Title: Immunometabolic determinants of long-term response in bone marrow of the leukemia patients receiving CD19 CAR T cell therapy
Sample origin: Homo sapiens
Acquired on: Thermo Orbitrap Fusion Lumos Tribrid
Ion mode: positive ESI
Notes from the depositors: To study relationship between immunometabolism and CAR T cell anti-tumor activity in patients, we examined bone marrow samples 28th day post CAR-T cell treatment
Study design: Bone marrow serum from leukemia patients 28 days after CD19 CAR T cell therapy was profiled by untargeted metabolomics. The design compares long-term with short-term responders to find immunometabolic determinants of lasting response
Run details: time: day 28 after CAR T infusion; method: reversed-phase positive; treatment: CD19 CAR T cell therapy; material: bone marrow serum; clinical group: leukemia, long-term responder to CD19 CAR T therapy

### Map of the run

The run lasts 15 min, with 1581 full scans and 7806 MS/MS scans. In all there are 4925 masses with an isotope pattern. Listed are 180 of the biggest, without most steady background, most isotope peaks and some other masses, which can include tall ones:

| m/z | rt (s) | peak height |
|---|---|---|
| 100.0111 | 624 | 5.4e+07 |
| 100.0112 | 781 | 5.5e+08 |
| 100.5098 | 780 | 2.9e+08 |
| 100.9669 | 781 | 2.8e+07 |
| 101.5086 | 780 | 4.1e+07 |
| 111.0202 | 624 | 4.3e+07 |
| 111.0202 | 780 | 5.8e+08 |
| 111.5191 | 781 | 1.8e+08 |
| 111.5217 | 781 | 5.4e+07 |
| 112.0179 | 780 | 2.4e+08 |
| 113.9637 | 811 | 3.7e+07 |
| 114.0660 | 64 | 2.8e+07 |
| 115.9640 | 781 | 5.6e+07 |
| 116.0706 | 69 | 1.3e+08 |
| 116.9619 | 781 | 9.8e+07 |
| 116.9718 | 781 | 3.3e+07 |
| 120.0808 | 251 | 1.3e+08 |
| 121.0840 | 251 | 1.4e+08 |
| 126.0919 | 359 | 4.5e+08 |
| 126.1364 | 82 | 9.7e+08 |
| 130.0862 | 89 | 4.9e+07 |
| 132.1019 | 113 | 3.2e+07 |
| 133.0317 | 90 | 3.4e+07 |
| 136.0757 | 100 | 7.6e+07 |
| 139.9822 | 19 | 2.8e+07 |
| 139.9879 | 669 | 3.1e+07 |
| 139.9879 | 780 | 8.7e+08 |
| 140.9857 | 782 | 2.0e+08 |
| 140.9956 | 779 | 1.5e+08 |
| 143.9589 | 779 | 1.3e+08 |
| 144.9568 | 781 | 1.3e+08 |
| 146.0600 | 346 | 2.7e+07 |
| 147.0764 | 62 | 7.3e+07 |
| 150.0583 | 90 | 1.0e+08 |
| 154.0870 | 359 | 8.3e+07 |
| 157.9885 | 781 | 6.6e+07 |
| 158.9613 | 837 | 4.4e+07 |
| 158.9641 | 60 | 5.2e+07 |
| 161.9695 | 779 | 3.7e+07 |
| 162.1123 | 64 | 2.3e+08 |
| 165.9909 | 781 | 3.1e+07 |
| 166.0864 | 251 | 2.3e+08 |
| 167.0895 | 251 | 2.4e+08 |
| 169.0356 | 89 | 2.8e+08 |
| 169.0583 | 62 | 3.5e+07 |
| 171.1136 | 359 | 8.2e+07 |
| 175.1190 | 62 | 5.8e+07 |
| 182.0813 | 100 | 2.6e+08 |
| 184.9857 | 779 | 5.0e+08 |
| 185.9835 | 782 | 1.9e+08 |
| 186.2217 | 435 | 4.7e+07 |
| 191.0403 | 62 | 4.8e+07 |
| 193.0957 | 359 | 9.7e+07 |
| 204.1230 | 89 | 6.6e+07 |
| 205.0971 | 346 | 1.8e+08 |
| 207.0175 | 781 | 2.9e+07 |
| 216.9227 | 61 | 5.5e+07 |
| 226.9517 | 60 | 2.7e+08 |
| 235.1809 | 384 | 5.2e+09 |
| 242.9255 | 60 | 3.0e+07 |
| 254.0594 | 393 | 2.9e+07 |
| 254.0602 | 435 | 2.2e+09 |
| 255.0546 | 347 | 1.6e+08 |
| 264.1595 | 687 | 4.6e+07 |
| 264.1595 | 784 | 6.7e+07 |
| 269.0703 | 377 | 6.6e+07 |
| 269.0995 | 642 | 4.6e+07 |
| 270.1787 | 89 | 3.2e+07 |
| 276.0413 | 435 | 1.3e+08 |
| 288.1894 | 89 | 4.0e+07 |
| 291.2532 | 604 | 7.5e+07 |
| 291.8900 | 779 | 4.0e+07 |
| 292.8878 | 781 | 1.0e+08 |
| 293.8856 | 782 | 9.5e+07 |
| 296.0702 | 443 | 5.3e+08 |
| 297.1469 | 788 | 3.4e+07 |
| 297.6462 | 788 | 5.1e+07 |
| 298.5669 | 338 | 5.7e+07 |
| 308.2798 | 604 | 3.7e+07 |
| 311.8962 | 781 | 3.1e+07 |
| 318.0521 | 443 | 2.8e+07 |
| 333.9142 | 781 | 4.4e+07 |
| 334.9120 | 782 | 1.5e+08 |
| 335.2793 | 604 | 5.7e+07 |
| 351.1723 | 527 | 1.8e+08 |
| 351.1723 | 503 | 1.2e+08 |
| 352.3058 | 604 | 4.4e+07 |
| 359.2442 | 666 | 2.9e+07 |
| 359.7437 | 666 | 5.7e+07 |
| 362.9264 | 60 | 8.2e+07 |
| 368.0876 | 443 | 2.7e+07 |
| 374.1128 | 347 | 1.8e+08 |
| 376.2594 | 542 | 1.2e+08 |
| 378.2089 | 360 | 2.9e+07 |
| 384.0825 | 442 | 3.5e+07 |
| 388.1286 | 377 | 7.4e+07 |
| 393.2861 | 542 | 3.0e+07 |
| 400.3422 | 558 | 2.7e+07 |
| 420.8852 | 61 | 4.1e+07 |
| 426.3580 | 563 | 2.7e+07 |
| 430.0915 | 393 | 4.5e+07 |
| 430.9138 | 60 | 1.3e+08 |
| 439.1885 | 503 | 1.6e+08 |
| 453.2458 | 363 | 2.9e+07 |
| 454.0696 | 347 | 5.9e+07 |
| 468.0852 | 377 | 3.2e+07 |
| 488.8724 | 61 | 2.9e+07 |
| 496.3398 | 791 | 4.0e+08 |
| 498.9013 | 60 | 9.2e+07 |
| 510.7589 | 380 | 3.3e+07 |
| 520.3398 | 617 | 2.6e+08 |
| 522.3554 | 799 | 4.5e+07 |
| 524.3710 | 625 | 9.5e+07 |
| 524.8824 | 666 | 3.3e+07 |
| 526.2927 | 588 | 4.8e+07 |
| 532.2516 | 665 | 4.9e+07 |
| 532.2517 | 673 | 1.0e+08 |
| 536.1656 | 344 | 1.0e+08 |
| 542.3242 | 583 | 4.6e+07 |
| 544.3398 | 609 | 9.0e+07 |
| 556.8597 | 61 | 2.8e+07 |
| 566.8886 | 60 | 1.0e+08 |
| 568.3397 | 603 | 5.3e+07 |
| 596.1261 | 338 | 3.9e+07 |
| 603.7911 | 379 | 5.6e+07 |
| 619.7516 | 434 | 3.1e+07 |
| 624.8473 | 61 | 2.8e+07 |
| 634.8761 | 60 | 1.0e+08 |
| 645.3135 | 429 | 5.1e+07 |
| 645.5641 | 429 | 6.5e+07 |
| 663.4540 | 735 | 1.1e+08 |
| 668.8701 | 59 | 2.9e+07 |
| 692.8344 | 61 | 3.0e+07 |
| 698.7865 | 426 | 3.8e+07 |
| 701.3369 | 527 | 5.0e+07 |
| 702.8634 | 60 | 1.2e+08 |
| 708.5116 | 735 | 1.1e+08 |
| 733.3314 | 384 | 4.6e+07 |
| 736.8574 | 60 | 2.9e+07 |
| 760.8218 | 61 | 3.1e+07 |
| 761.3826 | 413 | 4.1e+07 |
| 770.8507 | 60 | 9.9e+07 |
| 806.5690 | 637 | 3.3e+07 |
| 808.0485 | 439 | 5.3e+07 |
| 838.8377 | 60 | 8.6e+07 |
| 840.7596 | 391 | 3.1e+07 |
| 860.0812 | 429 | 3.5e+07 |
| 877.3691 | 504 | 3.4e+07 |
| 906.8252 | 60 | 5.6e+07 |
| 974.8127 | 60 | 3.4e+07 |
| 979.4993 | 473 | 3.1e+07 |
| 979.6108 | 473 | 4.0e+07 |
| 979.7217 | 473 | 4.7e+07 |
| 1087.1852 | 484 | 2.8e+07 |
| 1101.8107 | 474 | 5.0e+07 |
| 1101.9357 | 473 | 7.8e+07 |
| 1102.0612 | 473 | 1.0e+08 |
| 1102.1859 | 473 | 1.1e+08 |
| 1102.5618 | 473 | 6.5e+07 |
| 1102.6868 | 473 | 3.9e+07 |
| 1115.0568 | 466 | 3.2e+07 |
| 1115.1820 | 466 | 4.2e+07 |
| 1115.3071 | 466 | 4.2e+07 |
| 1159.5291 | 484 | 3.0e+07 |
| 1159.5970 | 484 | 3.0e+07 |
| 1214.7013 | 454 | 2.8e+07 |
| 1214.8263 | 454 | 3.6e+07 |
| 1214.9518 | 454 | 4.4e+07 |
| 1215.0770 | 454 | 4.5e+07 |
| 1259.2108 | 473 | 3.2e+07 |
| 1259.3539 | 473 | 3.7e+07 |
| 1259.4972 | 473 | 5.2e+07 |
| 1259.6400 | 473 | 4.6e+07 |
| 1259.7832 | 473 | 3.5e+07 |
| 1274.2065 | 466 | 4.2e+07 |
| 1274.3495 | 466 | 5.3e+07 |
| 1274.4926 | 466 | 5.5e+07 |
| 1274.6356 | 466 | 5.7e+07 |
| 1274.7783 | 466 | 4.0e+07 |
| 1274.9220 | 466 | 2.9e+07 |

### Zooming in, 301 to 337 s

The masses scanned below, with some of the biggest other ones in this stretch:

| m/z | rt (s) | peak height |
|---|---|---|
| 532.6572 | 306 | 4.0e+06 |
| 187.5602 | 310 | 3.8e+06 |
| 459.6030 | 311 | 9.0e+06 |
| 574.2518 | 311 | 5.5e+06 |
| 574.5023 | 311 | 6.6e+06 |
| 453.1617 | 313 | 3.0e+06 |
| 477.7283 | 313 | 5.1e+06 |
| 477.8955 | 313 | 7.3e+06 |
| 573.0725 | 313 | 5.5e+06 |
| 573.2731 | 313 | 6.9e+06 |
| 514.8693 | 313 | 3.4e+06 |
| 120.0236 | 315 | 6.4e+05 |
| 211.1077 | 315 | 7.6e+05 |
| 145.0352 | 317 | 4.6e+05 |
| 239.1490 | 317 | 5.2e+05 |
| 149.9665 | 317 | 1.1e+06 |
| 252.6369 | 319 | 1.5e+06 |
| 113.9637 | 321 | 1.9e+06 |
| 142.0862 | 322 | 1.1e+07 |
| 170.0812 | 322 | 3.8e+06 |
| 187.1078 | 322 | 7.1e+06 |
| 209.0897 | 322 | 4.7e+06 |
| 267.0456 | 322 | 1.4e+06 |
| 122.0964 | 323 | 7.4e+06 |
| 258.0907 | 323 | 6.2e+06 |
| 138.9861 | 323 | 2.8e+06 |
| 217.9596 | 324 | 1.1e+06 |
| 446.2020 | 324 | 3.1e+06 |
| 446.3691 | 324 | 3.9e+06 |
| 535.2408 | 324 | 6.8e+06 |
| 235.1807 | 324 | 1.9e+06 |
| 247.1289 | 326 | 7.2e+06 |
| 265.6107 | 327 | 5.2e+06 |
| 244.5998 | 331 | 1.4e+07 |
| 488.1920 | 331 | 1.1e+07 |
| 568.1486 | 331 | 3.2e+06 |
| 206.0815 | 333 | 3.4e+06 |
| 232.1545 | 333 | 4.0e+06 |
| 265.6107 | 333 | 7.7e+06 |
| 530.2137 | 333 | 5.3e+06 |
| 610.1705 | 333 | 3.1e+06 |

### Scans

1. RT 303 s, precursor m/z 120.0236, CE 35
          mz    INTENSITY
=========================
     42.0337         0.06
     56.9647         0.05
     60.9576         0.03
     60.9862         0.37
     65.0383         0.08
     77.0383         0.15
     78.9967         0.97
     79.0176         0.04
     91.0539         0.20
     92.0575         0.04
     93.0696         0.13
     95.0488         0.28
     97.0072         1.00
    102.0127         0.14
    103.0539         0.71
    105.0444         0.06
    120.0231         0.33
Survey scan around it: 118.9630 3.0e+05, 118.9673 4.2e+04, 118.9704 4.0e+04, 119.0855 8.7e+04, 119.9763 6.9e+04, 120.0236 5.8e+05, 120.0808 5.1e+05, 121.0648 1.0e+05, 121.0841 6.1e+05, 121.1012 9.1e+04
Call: No confident formula. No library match. The spectrum may be mixed.

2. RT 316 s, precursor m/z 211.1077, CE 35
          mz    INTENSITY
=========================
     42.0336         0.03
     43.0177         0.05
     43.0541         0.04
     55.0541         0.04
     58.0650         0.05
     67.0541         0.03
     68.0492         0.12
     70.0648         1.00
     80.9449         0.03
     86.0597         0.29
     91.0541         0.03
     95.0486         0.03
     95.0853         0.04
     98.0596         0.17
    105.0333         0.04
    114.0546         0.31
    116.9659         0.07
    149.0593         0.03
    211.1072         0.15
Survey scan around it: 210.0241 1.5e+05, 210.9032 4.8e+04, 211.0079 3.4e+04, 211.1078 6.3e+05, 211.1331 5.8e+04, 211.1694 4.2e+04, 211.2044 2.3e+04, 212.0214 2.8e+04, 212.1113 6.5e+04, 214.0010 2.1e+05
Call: Tentatively Cyclic-Pro-hyp, O=C1C2CC(O)CN2C(=O)C2CCCN12 or a related isomer (C10H14N2O3, [M+H]+). Likely class: Carboxylic acids and derivatives.
Peak formulas, by exact mass:
  m/z 211.1072 C10H15N2O3+ precursor
  m/z 114.0546 C5H8NO2+
  m/z 105.0333 C7H5O+
  m/z 98.0596 C5H8NO+
  m/z 95.0853 C7H11+
  m/z 86.0597 C4H8NO+
  m/z 70.0648 C4H8N+
  m/z 68.0492 C4H6N+
  m/z 58.0650 C3H8N+
  m/z 55.0541 C4H7+
  m/z 43.0541 C3H7+
  m/z 43.0177 C2H3O+

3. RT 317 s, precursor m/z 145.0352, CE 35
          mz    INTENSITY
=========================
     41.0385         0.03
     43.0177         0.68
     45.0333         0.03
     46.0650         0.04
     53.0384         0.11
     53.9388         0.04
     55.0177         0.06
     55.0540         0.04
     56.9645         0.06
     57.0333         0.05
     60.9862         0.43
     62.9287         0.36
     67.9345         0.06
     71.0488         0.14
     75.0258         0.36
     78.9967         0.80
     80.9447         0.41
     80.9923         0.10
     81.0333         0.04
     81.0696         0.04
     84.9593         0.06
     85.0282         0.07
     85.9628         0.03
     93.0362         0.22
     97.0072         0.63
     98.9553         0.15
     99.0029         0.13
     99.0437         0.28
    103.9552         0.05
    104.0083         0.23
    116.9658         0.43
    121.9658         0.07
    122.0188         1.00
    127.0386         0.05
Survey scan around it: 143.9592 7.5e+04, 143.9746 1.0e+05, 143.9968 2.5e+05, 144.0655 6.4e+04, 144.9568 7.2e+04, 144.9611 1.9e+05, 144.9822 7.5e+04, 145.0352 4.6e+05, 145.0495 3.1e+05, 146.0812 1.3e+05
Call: No confident formula. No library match. The spectrum may be mixed.

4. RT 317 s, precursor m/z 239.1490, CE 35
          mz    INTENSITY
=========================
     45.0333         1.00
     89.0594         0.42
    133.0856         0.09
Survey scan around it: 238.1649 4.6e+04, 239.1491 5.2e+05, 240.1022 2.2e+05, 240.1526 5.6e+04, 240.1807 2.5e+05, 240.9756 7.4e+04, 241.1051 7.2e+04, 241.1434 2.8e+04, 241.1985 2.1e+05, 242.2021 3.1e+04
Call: Likely pentaethylene glycol, OCCOCCOCCOCCOCCO or a close isomer (C10H22O6, [M+H]+). Likely class: Organooxygen compounds.
Chance of each structure for C10H22O6 [M+H]+:
  pentaethylene glycol, OCCOCCOCCOCCOCCO, p=33%
  other, p=67%
Peak formulas, by exact mass:
  m/z 133.0856 C6H13O3+
  m/z 89.0594 C4H9O2+
  m/z 45.0333 C2H5O+

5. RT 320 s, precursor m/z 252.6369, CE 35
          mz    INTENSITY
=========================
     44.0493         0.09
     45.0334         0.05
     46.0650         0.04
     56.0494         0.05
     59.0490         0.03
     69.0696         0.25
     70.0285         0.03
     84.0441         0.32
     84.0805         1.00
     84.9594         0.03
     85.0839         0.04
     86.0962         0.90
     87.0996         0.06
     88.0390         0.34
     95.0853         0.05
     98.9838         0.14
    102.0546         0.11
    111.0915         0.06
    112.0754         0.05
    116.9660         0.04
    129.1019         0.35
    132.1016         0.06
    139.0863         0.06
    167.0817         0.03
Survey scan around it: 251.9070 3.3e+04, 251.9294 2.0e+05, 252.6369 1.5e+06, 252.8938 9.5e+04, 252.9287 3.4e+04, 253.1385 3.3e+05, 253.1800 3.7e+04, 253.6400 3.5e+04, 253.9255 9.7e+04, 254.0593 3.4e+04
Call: No confident formula. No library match.

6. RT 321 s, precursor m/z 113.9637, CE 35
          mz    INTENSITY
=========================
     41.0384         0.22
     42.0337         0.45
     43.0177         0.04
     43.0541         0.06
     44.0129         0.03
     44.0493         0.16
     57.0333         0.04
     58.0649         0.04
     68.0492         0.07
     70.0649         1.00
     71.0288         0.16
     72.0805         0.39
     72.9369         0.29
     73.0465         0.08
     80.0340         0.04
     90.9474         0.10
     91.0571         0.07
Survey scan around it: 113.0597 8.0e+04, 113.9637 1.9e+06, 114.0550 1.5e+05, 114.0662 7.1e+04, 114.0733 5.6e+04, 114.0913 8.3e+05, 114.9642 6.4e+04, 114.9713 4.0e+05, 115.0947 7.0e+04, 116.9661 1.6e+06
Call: No confident formula. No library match.

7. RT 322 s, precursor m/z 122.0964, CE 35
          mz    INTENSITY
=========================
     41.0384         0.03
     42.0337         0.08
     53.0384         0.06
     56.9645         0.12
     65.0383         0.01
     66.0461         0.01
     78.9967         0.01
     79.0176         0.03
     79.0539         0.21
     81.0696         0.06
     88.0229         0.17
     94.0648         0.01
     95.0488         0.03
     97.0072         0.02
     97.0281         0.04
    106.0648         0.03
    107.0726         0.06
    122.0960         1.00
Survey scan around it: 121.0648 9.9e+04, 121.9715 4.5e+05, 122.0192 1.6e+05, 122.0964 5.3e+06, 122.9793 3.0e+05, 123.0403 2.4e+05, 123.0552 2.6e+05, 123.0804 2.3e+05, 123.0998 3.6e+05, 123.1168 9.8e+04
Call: Tentatively 2,4,6-Trimethylpyridine, Cc1cc(C)nc(C)c1 or a related isomer (C8H11N, [M+H]+).
Chance of each structure for C8H11N [M+H]+:
  2,4,6-Trimethylpyridine, Cc1cc(C)nc(C)c1, p=45%
  2,3,6-trimethylpyridine, Cc1ccc(C)c(C)n1, p=5%
  other, p=50%
Peak formulas, by exact mass:
  m/z 122.0960 C8H12N+ precursor
  m/z 107.0726 C7H9N+•
  m/z 106.0648 C7H8N+
  m/z 94.0648 C6H8N+
  m/z 81.0696 C6H9+
  m/z 79.0539 C6H7+
  m/z 65.0383 C5H5+
  m/z 53.0384 C4H5+
  m/z 42.0337 C2H4N+
  m/z 41.0384 C3H5+

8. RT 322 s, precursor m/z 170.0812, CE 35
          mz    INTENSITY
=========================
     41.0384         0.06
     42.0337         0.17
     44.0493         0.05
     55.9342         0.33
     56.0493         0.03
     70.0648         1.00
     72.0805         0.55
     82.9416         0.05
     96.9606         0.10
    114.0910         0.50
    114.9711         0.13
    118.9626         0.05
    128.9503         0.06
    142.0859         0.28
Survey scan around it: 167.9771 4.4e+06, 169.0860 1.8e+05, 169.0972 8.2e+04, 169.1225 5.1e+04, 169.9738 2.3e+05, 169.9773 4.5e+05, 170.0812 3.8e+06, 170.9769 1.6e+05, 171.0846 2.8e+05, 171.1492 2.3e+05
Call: Tentative composition C8H12NO3+.
Peak formulas, by exact mass:
  m/z 142.0859 C7H12NO2+
  m/z 114.0910 C6H12NO+
  m/z 72.0805 C4H10N+
  m/z 70.0648 C4H8N+
  m/z 44.0493 C2H6N+
  m/z 42.0337 C2H4N+
  m/z 41.0384 C3H5+

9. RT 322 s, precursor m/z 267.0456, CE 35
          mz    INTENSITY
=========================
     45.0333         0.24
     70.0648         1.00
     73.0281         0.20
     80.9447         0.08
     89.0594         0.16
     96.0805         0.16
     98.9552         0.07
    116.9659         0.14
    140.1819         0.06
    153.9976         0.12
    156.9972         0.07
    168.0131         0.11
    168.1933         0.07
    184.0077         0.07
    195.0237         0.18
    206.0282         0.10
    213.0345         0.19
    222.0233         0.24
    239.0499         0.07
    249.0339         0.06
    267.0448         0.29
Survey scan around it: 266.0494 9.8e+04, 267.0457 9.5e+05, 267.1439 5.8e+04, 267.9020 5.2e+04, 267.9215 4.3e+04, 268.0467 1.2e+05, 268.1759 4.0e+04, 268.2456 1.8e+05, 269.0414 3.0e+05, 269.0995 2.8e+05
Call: Mass differences fit CH3NO to 222.0233. Formula candidates: C7H11N2O9+, score 0.84. Top candidate: [M+H]+ of C7H10N2O9. Assuming C7H11N2O9+: assigned ions: 249.0339 C7H9N2O8+, 239.0499 C6H11N2O8+, 222.0233 C6H8NO8+, 213.0345 C4H9N2O8+, 206.0282 C6H8NO7+, 195.0237 C4H7N2O7+, 184.0077 C3H6NO8+, 168.0131 C3H6NO7+, 153.9976 C2H4NO7+, 89.0594 C4H9O2+, 73.0281 C3H5O2+, 70.0648 C4H8N+, 45.0333 C2H5O+. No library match.

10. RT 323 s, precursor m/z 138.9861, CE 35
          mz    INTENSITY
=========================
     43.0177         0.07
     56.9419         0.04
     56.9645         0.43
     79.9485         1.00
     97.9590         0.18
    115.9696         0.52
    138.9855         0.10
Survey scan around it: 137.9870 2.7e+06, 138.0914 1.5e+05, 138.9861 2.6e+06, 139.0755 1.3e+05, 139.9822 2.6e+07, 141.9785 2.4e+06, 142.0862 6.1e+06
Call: Likely inorganic or metal-containing ion.

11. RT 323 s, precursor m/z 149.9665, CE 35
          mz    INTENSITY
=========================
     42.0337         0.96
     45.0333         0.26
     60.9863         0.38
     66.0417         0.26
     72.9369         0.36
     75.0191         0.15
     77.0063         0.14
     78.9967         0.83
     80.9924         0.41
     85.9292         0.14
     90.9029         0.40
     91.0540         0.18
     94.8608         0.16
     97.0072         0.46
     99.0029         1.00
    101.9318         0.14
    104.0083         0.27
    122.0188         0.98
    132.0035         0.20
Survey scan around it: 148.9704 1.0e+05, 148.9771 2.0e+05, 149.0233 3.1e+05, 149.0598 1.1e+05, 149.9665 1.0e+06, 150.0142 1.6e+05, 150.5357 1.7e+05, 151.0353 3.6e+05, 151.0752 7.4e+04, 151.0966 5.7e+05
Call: No confident formula. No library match.

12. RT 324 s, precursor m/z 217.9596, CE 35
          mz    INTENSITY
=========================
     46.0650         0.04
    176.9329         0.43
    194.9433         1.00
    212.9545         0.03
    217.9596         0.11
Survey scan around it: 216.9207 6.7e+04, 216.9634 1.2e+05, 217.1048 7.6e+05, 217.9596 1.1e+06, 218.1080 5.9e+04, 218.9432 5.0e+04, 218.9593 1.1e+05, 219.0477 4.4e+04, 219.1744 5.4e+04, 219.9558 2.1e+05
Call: Likely salt cluster ion: C4H7NO3NaK2+.

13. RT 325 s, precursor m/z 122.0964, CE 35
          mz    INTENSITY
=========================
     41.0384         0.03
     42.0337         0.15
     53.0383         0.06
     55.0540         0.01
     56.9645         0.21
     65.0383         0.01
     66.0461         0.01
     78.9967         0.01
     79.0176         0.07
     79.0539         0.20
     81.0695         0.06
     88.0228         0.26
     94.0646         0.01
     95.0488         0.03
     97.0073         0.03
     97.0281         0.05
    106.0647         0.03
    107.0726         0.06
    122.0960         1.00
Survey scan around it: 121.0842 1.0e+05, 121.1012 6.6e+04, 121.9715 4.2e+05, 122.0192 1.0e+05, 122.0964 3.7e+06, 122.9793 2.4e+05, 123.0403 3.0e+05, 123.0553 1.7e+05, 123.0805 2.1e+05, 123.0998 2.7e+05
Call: Ion C8H12N+, likely [M+H]+ of C8H11N; structure open.

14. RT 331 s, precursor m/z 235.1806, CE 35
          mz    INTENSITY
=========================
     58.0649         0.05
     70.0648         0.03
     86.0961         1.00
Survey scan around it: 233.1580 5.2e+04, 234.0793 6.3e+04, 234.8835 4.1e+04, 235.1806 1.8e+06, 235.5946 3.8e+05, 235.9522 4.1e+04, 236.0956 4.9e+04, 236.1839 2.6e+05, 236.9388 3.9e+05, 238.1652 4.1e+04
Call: Ion C14H23N2O+, likely [M+H]+ of C14H22N2O; structure open.
Peak formulas, by exact mass:
  m/z 86.0961 C5H12N+
  m/z 58.0649 C3H8N+

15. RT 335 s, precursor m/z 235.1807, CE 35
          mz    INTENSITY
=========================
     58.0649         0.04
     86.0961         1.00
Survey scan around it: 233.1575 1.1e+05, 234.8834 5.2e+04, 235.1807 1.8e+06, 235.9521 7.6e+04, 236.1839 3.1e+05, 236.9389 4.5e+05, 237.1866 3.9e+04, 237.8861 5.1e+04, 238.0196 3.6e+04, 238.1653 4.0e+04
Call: Ion C14H23N2O+, likely [M+H]+ of C14H22N2O; structure open.
Peak formulas, by exact mass:
  m/z 86.0961 C5H12N+

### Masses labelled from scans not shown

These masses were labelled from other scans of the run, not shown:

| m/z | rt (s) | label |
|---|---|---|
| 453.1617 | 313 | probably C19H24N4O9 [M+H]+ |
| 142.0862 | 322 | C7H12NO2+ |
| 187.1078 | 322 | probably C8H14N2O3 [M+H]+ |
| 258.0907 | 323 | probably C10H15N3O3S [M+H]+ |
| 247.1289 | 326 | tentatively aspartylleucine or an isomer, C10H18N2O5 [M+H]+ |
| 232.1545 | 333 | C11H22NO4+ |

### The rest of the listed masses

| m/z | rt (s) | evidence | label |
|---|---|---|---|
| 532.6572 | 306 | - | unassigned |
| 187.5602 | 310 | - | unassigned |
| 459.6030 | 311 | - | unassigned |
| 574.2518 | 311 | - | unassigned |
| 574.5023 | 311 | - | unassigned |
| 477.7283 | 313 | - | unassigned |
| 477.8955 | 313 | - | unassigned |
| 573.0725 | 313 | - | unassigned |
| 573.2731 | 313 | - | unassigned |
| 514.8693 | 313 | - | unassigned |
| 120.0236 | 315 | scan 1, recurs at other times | unassigned (perhaps background, or a peak's tail) |
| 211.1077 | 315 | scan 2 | tentatively Cyclic-Pro-hyp or an isomer, C10H14N2O3 [M+H]+ |
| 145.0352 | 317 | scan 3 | unassigned |
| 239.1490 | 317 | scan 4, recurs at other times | likely pentaethylene glycol or an isomer, C10H22O6 [M+H]+, usually a lab contaminant (perhaps background, or a peak's tail) |
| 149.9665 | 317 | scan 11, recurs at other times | unassigned (perhaps background, or a peak's tail) |
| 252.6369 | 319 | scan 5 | unassigned |
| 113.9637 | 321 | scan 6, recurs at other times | unassigned (perhaps background, or a peak's tail) |
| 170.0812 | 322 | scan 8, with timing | probably [M+H-NH3]+ of the molecule that gives 187.1078 (C8H14N2O3) |
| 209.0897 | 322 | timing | probably [M+Na]+ of the molecule that gives 187.1078 (C8H14N2O3) |
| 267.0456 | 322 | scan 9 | unassigned |
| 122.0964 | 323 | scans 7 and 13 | tentatively 2,4,6-Trimethylpyridine or an isomer, C8H11N [M+H]+, usually a lab contaminant |
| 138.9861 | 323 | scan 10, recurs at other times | probably an inorganic or metal-containing ion (perhaps background, or a peak's tail) |
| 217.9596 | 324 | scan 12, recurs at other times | probably a salt cluster ion (perhaps background, or a peak's tail) |
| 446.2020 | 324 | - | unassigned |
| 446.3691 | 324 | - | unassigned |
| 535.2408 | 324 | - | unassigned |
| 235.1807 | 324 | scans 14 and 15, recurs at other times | probably C14H22N2O [M+H]+ (perhaps background, or a peak's tail) |
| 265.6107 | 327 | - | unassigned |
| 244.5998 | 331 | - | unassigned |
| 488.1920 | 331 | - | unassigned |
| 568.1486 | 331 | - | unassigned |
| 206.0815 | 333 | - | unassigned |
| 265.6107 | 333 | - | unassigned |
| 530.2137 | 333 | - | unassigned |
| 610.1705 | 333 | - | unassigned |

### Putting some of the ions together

- At 322 s, 3 masses probably come from one molecule, C8H14N2O3: 187.1078 [M+H]+, 209.0897 [M+Na]+ and 170.0812 [M+H-NH3]+.